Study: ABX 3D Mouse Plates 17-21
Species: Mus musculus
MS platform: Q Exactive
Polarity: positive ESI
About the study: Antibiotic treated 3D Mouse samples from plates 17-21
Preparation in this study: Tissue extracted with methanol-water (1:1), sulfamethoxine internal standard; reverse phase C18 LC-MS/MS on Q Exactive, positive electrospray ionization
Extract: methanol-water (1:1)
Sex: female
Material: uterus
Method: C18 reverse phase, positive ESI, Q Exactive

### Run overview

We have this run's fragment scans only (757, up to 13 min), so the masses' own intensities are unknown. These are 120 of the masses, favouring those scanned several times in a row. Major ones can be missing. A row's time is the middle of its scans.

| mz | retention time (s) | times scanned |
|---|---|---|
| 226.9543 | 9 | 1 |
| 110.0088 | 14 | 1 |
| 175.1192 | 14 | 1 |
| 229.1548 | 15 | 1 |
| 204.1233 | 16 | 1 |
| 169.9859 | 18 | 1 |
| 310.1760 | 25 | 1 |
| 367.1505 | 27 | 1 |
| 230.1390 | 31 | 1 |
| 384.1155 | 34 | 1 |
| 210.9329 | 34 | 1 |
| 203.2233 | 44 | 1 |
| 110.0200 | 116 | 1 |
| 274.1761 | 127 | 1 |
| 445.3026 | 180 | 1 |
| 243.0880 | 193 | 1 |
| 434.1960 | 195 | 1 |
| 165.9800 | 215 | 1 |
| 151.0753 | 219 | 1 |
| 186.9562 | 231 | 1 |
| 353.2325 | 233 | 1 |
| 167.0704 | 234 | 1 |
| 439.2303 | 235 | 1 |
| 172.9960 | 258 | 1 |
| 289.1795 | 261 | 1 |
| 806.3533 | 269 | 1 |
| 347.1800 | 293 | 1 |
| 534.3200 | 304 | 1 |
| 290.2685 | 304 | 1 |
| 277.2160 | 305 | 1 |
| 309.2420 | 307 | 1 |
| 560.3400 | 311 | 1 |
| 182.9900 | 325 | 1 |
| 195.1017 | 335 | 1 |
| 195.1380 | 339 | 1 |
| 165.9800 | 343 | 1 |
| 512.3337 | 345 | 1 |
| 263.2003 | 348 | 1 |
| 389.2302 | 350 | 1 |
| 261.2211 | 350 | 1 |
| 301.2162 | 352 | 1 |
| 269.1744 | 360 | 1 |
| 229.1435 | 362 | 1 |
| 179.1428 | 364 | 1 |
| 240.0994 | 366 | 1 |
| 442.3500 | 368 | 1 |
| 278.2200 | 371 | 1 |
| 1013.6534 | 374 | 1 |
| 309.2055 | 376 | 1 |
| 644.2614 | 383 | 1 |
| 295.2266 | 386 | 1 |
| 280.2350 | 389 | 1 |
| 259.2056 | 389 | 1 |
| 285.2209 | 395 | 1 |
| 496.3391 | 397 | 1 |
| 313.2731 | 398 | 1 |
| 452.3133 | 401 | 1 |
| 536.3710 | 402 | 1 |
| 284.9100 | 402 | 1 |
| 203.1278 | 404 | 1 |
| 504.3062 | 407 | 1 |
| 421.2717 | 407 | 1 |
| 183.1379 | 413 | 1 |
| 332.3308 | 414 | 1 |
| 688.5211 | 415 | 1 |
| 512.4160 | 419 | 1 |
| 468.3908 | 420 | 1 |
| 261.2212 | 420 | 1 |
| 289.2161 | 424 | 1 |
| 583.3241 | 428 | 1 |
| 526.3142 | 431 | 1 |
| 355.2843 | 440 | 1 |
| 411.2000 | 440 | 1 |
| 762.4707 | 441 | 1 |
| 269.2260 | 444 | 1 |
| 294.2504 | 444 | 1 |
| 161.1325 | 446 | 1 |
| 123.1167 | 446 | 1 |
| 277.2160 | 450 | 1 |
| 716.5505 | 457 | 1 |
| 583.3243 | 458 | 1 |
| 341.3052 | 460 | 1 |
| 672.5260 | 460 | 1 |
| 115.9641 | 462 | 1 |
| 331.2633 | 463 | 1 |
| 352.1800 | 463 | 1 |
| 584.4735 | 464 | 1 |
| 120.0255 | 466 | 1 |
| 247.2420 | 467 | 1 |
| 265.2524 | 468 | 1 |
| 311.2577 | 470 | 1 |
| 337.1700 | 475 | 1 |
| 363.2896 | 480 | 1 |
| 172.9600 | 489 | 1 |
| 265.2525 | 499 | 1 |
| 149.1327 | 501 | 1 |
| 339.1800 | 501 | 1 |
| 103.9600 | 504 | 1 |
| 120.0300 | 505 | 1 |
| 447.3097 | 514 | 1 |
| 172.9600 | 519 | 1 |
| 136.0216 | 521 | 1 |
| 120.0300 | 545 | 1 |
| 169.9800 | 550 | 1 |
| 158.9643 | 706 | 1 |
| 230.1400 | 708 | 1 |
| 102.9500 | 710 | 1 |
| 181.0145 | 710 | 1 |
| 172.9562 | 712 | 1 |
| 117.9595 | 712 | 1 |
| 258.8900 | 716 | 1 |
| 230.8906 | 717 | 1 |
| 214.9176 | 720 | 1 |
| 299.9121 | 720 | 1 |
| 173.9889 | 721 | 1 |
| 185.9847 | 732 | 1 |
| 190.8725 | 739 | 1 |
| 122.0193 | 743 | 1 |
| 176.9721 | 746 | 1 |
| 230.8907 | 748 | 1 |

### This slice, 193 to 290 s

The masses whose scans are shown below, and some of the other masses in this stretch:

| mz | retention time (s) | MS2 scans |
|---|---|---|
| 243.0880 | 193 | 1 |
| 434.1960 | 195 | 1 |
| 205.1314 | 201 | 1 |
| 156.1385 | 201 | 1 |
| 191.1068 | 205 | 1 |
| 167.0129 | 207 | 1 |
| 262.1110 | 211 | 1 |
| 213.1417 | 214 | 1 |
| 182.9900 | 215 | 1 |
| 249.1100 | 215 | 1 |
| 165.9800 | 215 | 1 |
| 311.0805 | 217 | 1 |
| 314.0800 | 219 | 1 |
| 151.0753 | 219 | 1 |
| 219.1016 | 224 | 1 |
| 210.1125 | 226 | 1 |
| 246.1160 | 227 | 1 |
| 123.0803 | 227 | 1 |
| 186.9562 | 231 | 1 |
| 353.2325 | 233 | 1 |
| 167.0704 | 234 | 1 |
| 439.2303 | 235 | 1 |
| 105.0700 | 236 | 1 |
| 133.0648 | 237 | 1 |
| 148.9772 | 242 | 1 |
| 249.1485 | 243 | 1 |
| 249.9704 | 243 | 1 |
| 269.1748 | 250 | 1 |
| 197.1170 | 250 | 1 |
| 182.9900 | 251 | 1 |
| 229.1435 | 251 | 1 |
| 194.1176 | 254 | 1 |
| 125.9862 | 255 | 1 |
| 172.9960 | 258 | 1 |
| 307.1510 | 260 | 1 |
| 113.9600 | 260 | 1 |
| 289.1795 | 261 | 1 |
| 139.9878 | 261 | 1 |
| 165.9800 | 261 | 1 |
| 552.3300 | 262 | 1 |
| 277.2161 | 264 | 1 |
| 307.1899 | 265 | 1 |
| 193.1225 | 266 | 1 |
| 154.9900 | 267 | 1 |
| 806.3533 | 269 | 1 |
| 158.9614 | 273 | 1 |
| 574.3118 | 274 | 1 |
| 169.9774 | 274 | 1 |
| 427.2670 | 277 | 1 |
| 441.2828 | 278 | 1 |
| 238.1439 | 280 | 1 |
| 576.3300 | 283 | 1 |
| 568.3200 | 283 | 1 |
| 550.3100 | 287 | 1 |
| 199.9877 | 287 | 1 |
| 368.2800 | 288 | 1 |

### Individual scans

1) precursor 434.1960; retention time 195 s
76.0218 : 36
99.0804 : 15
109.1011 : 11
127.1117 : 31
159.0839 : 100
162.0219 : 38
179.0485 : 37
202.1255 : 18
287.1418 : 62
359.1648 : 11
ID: Ion C18H32N3O7S+, likely [M+H]+ of C18H31N3O7S; structure open. Estimated probability 0.99.
Chance of each structure for C18H31N3O7S [M+H]+: CCCCCC(=O)CCSCC(NC(=O)CCC(N)C(=O)O)C(=O)NCC(=O)O (in silico), p=21%; other, p=79%
Annotated peaks: 76.0218 = C2H6NS+; 99.0804 = C6H11O+; 109.1011 = C8H13+; 127.1117 = C8H15O+; 159.0839 = C8H15OS+; 162.0219 = C5H8NO3S+; 202.1255 = C10H20NOS+; 287.1418 = C13H23N2O3S+ loss of C5H9NO4; 359.1648 = C16H27N2O5S+ loss of C2H5NO2

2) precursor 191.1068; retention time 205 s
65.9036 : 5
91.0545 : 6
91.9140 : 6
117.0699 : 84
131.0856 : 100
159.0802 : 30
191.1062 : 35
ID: The ion is C12H15O2+. Estimated probability 1.00.
Annotated peaks: 91.0545 = C7H7+ loss of C5H8O2; 117.0699 = C9H9+ loss of C3H6O2; 131.0856 = C10H11+ loss of C2H4O2; 159.0802 = C11H11O+ loss of CH4O; 191.1062 = C12H15O2+ precursor

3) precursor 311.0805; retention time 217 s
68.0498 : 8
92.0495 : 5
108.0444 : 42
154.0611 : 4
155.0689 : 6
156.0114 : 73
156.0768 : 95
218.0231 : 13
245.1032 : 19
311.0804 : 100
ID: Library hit: Sulfadimethoxine; C12H14N4O4S; [M+H]+; COc1cc(NS(=O)(=O)c2ccc(N)cc2)nc(OC)n1. The isomer Sulfadoxine (COc1ncnc(NS(=O)(=O)c2ccc(N)cc2)c1OC) fits about as well.
Annotated peaks: 92.0495 = C6H6N+; 108.0444 = C6H6NO+; 154.0611 = C6H8N3O2+ loss of C6H7NO2S; 156.0114 = C6H6NO2S+ loss of C6H9N3O2; 156.0768 = C6H10N3O2+ loss of C6H5NO2S; 218.0231 = C6H8N3O4S+ loss of C6H7N; 245.1032 = C12H13N4O2+ loss of H2O2S; 311.0804 = C12H15N4O4S+ precursor

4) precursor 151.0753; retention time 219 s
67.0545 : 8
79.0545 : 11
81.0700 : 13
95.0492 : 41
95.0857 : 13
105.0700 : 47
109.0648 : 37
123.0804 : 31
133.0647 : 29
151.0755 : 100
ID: The ion is C9H11O2+. Estimated probability 1.00.
Annotated peaks: 67.0545 = C5H7+ loss of C4H4O2; 79.0545 = C6H7+ loss of C3H4O2; 81.0700 = C6H9+ loss of C3H2O2; 95.0492 = C6H7O+ loss of C3H4O; 95.0857 = C7H11+ loss of C2O2; 105.0700 = C8H9+ loss of CH2O2; 109.0648 = C7H9O+ loss of C2H2O; 123.0804 = C8H11O+ loss of CO; 133.0647 = C9H9O+ loss of H2O; 151.0755 = C9H11O2+ precursor

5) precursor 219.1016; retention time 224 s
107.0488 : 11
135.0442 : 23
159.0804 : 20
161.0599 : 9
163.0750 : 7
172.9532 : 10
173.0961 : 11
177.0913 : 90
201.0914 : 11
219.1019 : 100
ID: The ion is C13H15O3+. Estimated probability 1.00.
Annotated peaks: 107.0488 = C7H7O+ loss of C6H8O2; 135.0442 = C8H7O2+ loss of C5H8O; 159.0804 = C11H11O+ loss of C2H4O2; 161.0599 = C10H9O2+ loss of C3H6O; 163.0750 = C10H11O2+ loss of C3H4O; 173.0961 = C12H13O+ loss of CH2O2; 177.0913 = C11H13O2+ loss of C2H2O; 201.0914 = C13H13O2+ loss of H2O; 219.1019 = C13H15O3+ precursor

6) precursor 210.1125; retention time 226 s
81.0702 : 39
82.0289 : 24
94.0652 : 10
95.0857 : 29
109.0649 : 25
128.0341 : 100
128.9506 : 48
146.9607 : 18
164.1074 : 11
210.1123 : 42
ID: The ion is C11H16NO3+. Estimated probability 0.99. Class: Carboxylic acids and derivatives.
Annotated peaks: 81.0702 = C6H9+ loss of C5H7NO3; 82.0289 = C4H4NO+ loss of C7H12O2; 94.0652 = C6H8N+ loss of C5H8O3; 95.0857 = C7H11+ loss of C4H5NO3; 109.0649 = C7H9O+ loss of C4H7NO2; 128.0341 = C5H6NO3+ loss of C6H10; 164.1074 = C10H14NO+ loss of CH2O2; 210.1123 = C11H16NO3+ precursor

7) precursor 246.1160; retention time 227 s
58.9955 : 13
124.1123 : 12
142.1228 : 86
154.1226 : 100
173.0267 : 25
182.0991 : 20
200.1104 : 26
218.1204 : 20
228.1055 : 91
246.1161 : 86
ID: The ion is C11H20NO3S+. Estimated probability 0.98.
Annotated peaks: 58.9955 = C2H3S+ loss of C9H17NO3; 124.1123 = C8H14N+ loss of C3H6O3S; 142.1228 = C8H16NO+ loss of C3H4O2S; 154.1226 = C9H16NO+ loss of C2H4O2S; 173.0267 = C7H9O3S+ loss of C4H11N; 182.0991 = C10H16NS+ loss of CH2O2 + H2O; 200.1104 = C10H18NOS+ loss of CH2O2; 218.1204 = C10H20NO2S+ loss of CO; 228.1055 = C11H18NO2S+ loss of H2O; 246.1161 = C11H20NO3S+ precursor

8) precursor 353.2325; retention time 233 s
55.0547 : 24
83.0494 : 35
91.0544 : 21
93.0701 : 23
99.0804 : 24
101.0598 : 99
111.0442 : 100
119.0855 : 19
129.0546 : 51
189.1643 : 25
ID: The ion is C20H33O5+. Estimated probability 1.00.
Annotated peaks: 55.0547 = C4H7+; 83.0494 = C5H7O+; 91.0544 = C7H7+; 93.0701 = C7H9+; 99.0804 = C6H11O+; 101.0598 = C5H9O2+; 111.0442 = C6H7O2+; 119.0855 = C9H11+; 129.0546 = C6H9O3+; 189.1643 = C14H21+ loss of C6H12O5

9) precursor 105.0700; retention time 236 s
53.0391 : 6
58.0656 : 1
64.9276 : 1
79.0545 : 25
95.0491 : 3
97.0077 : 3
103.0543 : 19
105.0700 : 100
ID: The ion is C8H9+. Estimated probability 1.00.
Annotated peaks: 53.0391 = C4H5+ loss of C4H4; 79.0545 = C6H7+ loss of C2H2; 105.0700 = C8H9+ precursor

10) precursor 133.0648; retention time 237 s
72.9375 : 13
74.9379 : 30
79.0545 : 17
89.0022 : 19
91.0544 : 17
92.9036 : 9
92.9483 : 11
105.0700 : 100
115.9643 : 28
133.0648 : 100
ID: The ion is C9H9O+. Estimated probability 1.00. Class: Benzene and substituted derivatives.
Annotated peaks: 79.0545 = C6H7+ loss of C3H2O; 91.0544 = C7H7+ loss of C2H2O; 105.0700 = C8H9+ loss of CO; 133.0648 = C9H9O+ precursor

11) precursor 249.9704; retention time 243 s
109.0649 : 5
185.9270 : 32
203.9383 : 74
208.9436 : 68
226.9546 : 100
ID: Reads as inorganic or metal-containing ion. Estimated probability 0.80.

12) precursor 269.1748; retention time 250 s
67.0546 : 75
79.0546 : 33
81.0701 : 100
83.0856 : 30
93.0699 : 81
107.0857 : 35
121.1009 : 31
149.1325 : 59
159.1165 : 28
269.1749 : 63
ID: The ion is C15H25O4+. Estimated probability 1.00.
Annotated peaks: 67.0546 = C5H7+; 79.0546 = C6H7+ loss of C9H18O4; 81.0701 = C6H9+ loss of C9H16O4; 83.0856 = C6H11+ loss of C9H14O4; 93.0699 = C7H9+ loss of C8H16O4; 107.0857 = C8H11+ loss of C7H14O4; 121.1009 = C9H13+ loss of C6H12O4; 149.1325 = C11H17+ loss of C4H8O4; 159.1165 = C12H15+; 269.1749 = C15H25O4+ precursor

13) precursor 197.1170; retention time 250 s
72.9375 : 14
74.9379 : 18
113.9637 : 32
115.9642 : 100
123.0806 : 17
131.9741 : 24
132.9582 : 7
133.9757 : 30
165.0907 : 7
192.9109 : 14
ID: Reads as inorganic or metal-containing ion. Estimated probability 0.80.

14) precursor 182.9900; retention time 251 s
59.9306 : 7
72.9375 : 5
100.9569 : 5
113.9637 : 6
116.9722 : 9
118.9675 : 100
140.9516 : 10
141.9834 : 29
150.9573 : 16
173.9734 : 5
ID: Reads as inorganic or metal-containing ion. Estimated probability 0.80.

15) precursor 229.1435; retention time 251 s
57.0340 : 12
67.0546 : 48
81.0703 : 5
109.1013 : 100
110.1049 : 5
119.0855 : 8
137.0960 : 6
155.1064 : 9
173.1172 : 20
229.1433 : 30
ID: Ion C12H21O4+, likely [M+H]+ of C12H20O4; structure open. Estimated probability 0.96.
Annotated peaks: 57.0340 = C3H5O+ loss of C9H16O3; 67.0546 = C5H7+ loss of C7H14O4; 81.0703 = C6H9+ loss of C6H12O4; 109.1013 = C8H13+ loss of C4H8O4; 119.0855 = C9H11+; 137.0960 = C9H13O+ loss of C3H8O3; 155.1064 = C9H15O2+ loss of C3H6O2; 173.1172 = C9H17O3+ loss of C3H4O; 229.1433 = C12H21O4+ precursor

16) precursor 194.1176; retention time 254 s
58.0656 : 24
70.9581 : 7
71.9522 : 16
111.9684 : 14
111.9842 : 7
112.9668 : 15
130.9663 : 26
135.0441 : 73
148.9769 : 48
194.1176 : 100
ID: Tentatively (4-carboxyphenyl)methyl-trimethylazanium, C[N+](C)(C)Cc1ccc(C(=O)O)cc1 (C11H16NO2, [M]+).

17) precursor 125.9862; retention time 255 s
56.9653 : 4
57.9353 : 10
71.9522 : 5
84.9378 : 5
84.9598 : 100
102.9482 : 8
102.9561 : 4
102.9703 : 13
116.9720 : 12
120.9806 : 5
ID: Reads as inorganic or metal-containing ion. Estimated probability 0.80.

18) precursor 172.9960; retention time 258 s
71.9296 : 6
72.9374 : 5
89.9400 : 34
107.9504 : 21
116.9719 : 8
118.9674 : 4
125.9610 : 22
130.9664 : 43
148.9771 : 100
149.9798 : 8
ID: Reads as inorganic or metal-containing ion. Estimated probability 0.80.

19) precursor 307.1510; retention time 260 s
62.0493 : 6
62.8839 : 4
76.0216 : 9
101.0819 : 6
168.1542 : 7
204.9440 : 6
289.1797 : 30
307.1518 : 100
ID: Tentative composition C15H24NaO5+. This ion alone may not settle the call.

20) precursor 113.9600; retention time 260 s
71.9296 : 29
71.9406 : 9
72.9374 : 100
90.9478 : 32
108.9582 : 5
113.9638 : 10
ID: Reads as inorganic or metal-containing ion. Estimated probability 0.80.

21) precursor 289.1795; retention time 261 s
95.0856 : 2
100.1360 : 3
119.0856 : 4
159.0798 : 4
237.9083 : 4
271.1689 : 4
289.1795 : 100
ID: The ion is C18H25O3+. Estimated probability 1.00.
Annotated peaks: 95.0856 = C7H11+ loss of C11H14O3; 119.0856 = C9H11+ loss of C9H14O3; 159.0798 = C11H11O+ loss of C7H14O2; 271.1689 = C18H23O2+ loss of H2O; 289.1795 = C18H25O3+ precursor

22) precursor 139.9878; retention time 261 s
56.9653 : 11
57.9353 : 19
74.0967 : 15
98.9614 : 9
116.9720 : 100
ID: Reads as inorganic or metal-containing ion. Estimated probability 0.80.

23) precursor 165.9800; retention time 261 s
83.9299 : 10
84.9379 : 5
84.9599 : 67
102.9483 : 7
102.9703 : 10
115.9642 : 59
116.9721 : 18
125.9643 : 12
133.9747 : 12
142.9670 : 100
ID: Reads as inorganic or metal-containing ion. Estimated probability 0.80.

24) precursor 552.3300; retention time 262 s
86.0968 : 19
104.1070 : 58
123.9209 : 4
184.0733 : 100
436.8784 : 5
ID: Tentatively the lipid LPC 18:2;O2 (C26H50NO9P, [M+H]+). Estimated probability 0.91.
Annotated peaks: 86.0968 = C5H12N+; 104.1070 = C5H14NO+; 184.0733 = C5H15NO4P+

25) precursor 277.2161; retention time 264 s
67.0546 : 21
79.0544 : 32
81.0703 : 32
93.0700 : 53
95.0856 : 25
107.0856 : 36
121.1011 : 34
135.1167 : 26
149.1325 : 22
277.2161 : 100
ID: The ion is C18H29O2+. Estimated probability 1.00.
Annotated peaks: 67.0546 = C5H7+; 79.0544 = C6H7+ loss of C12H22O2; 81.0703 = C6H9+ loss of C12H20O2; 93.0700 = C7H9+ loss of C11H20O2; 95.0856 = C7H11+ loss of C11H18O2; 107.0856 = C8H11+ loss of C10H18O2; 121.1011 = C9H13+ loss of C9H16O2; 135.1167 = C10H15+ loss of C8H14O2; 149.1325 = C11H17+ loss of C7H12O2; 277.2161 = C18H29O2+ precursor

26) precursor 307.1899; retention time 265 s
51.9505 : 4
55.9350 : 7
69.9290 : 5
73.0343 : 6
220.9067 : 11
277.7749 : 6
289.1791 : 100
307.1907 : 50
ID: The ion is C18H27O4+. This scan alone may not settle the call. Estimated probability 0.91.
Annotated peaks: 289.1791 = C18H25O3+ loss of H2O; 307.1907 = C18H27O4+ precursor

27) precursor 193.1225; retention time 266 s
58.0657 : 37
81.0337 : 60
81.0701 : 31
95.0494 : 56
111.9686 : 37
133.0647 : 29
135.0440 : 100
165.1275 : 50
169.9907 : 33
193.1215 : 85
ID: The ion is C12H17O2+. Estimated probability 0.96.
Annotated peaks: 81.0337 = C5H5O+ loss of C7H12O; 81.0701 = C6H9+ loss of C6H8O2; 95.0494 = C6H7O+ loss of C6H10O; 133.0647 = C9H9O+ loss of C3H8O; 135.0440 = C8H7O2+ loss of C4H10; 165.1275 = C11H17O+ loss of CO; 193.1215 = C12H17O2+ precursor

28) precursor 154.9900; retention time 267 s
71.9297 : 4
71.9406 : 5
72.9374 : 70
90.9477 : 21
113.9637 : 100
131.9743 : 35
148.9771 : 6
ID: Reads as inorganic or metal-containing ion. Estimated probability 0.80.

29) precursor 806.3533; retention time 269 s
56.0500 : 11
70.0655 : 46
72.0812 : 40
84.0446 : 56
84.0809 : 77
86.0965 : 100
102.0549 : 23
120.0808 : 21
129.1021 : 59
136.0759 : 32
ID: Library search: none. Formula: undetermined. Low-mass fragments fit 136.0759 C8H10NO+, 129.1021 C6H13N2O+, 120.0808 C8H10N+, 102.0549 C4H8NO2+, 86.0965 C5H12N+, 84.0809 C5H10N+, 84.0446 C4H6NO+, 72.0812 C4H10N+, 70.0655 C4H8N+, 56.0500 C3H6N+. Often a marker: 136.0759 (tyrosine immonium), 120.0808 (phenylalanine immonium), 86.0965 (leucine or isoleucine immonium); isomers are possible.

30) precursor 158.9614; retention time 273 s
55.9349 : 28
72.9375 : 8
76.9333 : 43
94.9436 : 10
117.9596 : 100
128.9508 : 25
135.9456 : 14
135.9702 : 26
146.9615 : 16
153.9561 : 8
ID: Reads as salt cluster ion. Estimated probability 0.80.

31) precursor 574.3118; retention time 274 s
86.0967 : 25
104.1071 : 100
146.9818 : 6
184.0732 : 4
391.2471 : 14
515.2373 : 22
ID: Tentatively the lipid LPC 18:2;O2 (C26H50NO9P, [M+Na]+). Estimated probability 0.80.
Annotated peaks: 86.0967 = C5H12N+; 104.1071 = C5H14NO+; 146.9818 = C2H5NaO4P+; 515.2373 = C23H41NaO9P+ loss of C3H9N

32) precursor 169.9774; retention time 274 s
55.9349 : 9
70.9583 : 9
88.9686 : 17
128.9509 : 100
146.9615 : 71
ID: Reads as inorganic or metal-containing ion. Estimated probability 0.80.

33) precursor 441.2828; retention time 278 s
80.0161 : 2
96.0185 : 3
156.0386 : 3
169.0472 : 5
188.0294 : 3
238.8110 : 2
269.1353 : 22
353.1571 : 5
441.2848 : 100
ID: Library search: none. Ranked ion formulas (unconfirmed): C22H42NaO7+ 0.09.

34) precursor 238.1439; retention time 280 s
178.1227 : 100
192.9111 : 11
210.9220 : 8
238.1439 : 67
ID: Ion C13H20NO3+, likely [M+H]+ of C13H19NO3; structure open. Estimated probability 0.83.
Annotated peaks: 178.1227 = C11H16NO+ loss of C2H4O2; 238.1439 = C13H20NO3+ precursor

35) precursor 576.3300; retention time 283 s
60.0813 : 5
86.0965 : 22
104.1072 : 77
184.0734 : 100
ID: Ion C28H51NO9P+, likely [M+H]+ of C28H50NO9P; structure open. Estimated probability 0.97. Class: Glycerophospholipids.
Annotated peaks: 60.0813 = C3H10N+; 86.0965 = C5H12N+; 104.1072 = C5H14NO+; 184.0734 = C5H15NO4P+

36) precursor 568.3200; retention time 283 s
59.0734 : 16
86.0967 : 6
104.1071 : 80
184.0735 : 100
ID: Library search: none. Ranked ion formulas (unconfirmed): C32H46N3O4S+ 0.23. Low-mass fragments fit 104.1071 C5H14NO+, 86.0967 C5H12N+. Often a marker: 104.1071 (choline); isomers are possible.

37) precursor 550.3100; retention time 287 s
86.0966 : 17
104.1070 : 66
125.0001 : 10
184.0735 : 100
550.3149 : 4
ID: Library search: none. Formula: undetermined. Low-mass fragments fit 104.1070 C5H14NO+, 86.0966 C5H12N+. Often a marker: 104.1070 (choline); isomers are possible.

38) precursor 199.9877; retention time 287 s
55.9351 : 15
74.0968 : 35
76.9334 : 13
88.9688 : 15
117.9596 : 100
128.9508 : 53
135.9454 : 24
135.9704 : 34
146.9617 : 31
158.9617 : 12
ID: Reads as inorganic or metal-containing ion. Estimated probability 0.80.

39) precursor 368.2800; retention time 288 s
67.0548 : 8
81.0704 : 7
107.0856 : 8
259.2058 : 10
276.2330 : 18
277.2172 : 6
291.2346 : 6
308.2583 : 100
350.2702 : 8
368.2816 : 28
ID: The ion is C21H38NO4+. Estimated probability 1.00.
Annotated peaks: 67.0548 = C5H7+; 81.0704 = C6H9+; 107.0856 = C8H11+; 259.2058 = C18H27O+; 276.2330 = C18H30NO+ loss of C3H8O3; 277.2172 = C18H29O2+ loss of C3H9NO2; 308.2583 = C19H34NO2+ loss of C2H4O2; 350.2702 = C21H36NO3+ loss of H2O; 368.2816 = C21H38NO4+ precursor

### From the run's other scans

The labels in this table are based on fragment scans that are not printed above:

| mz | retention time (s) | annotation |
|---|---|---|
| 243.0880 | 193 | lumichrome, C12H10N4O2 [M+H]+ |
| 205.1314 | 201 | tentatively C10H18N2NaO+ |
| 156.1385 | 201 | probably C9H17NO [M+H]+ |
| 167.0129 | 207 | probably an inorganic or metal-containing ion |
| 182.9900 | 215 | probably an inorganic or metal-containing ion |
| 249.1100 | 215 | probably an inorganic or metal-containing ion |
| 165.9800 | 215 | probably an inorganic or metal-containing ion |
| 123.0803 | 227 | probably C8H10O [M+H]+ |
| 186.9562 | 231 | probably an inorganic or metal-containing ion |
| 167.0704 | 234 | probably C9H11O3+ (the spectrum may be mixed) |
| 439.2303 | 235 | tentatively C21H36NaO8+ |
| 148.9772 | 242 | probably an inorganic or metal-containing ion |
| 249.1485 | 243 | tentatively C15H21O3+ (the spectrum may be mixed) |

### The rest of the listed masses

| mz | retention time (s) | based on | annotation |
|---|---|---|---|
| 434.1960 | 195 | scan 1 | probably C18H31N3O7S [M+H]+ |
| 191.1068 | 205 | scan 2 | C12H15O2+ |
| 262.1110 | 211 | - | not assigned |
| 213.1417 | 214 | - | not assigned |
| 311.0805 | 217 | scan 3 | putatively Sulfadimethoxine or an isomer, C12H14N4O4S [M+H]+, often an added standard |
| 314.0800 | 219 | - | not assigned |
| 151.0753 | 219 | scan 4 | C9H11O2+ |
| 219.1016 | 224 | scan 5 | C13H15O3+ |
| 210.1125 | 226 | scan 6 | C11H16NO3+ |
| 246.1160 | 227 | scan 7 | C11H20NO3S+ |
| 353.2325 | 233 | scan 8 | C20H33O5+ |
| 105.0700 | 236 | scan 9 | C8H9+ |
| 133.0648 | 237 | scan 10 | C9H9O+ |
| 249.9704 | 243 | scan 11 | probably an inorganic or metal-containing ion |
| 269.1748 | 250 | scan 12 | C15H25O4+ |
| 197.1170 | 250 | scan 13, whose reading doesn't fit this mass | not assigned |
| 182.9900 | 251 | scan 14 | probably an inorganic or metal-containing ion |
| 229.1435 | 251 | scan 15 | probably C12H20O4 [M+H]+ |
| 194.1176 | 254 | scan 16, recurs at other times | tentatively (4-carboxyphenyl)methyl-trimethylazanium, C11H16NO2 [M]+, usually a lab contaminant (perhaps background, or a peak's tail) |
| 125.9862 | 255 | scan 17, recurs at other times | probably an inorganic or metal-containing ion (perhaps background, or a peak's tail) |
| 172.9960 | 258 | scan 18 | probably an inorganic or metal-containing ion |
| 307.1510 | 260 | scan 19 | tentatively C15H24NaO5+ |
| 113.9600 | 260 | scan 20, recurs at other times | probably an inorganic or metal-containing ion (perhaps background, or a peak's tail) |
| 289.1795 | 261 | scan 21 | C18H25O3+ |
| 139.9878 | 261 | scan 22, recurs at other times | probably an inorganic or metal-containing ion (perhaps background, or a peak's tail) |
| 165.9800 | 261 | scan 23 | probably an inorganic or metal-containing ion |
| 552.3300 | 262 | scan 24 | tentatively LPC 18:2;O2, C26H50NO9P [M+H]+ |
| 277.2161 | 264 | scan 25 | C18H29O2+ |
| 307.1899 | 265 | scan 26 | probably C18H27O4+ |
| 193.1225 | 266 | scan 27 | C12H17O2+ |
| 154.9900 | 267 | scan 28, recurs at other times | probably an inorganic or metal-containing ion (perhaps background, or a peak's tail) |
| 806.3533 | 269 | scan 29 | not assigned |
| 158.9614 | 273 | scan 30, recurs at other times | probably a salt cluster ion (perhaps background, or a peak's tail) |
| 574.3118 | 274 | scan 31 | tentatively LPC 18:2;O2, C26H50NO9P [M+Na]+ |
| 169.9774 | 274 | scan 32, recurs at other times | probably an inorganic or metal-containing ion (perhaps background, or a peak's tail) |
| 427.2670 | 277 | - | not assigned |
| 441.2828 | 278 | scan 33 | not assigned |
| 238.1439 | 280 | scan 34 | probably C13H19NO3 [M+H]+ |
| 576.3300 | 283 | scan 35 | probably C28H50NO9P [M+H]+ |
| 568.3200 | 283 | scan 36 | not assigned |
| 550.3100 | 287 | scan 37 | not assigned |
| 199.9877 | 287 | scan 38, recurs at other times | probably an inorganic or metal-containing ion (perhaps background, or a peak's tail) |
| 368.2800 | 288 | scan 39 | C21H38NO4+ |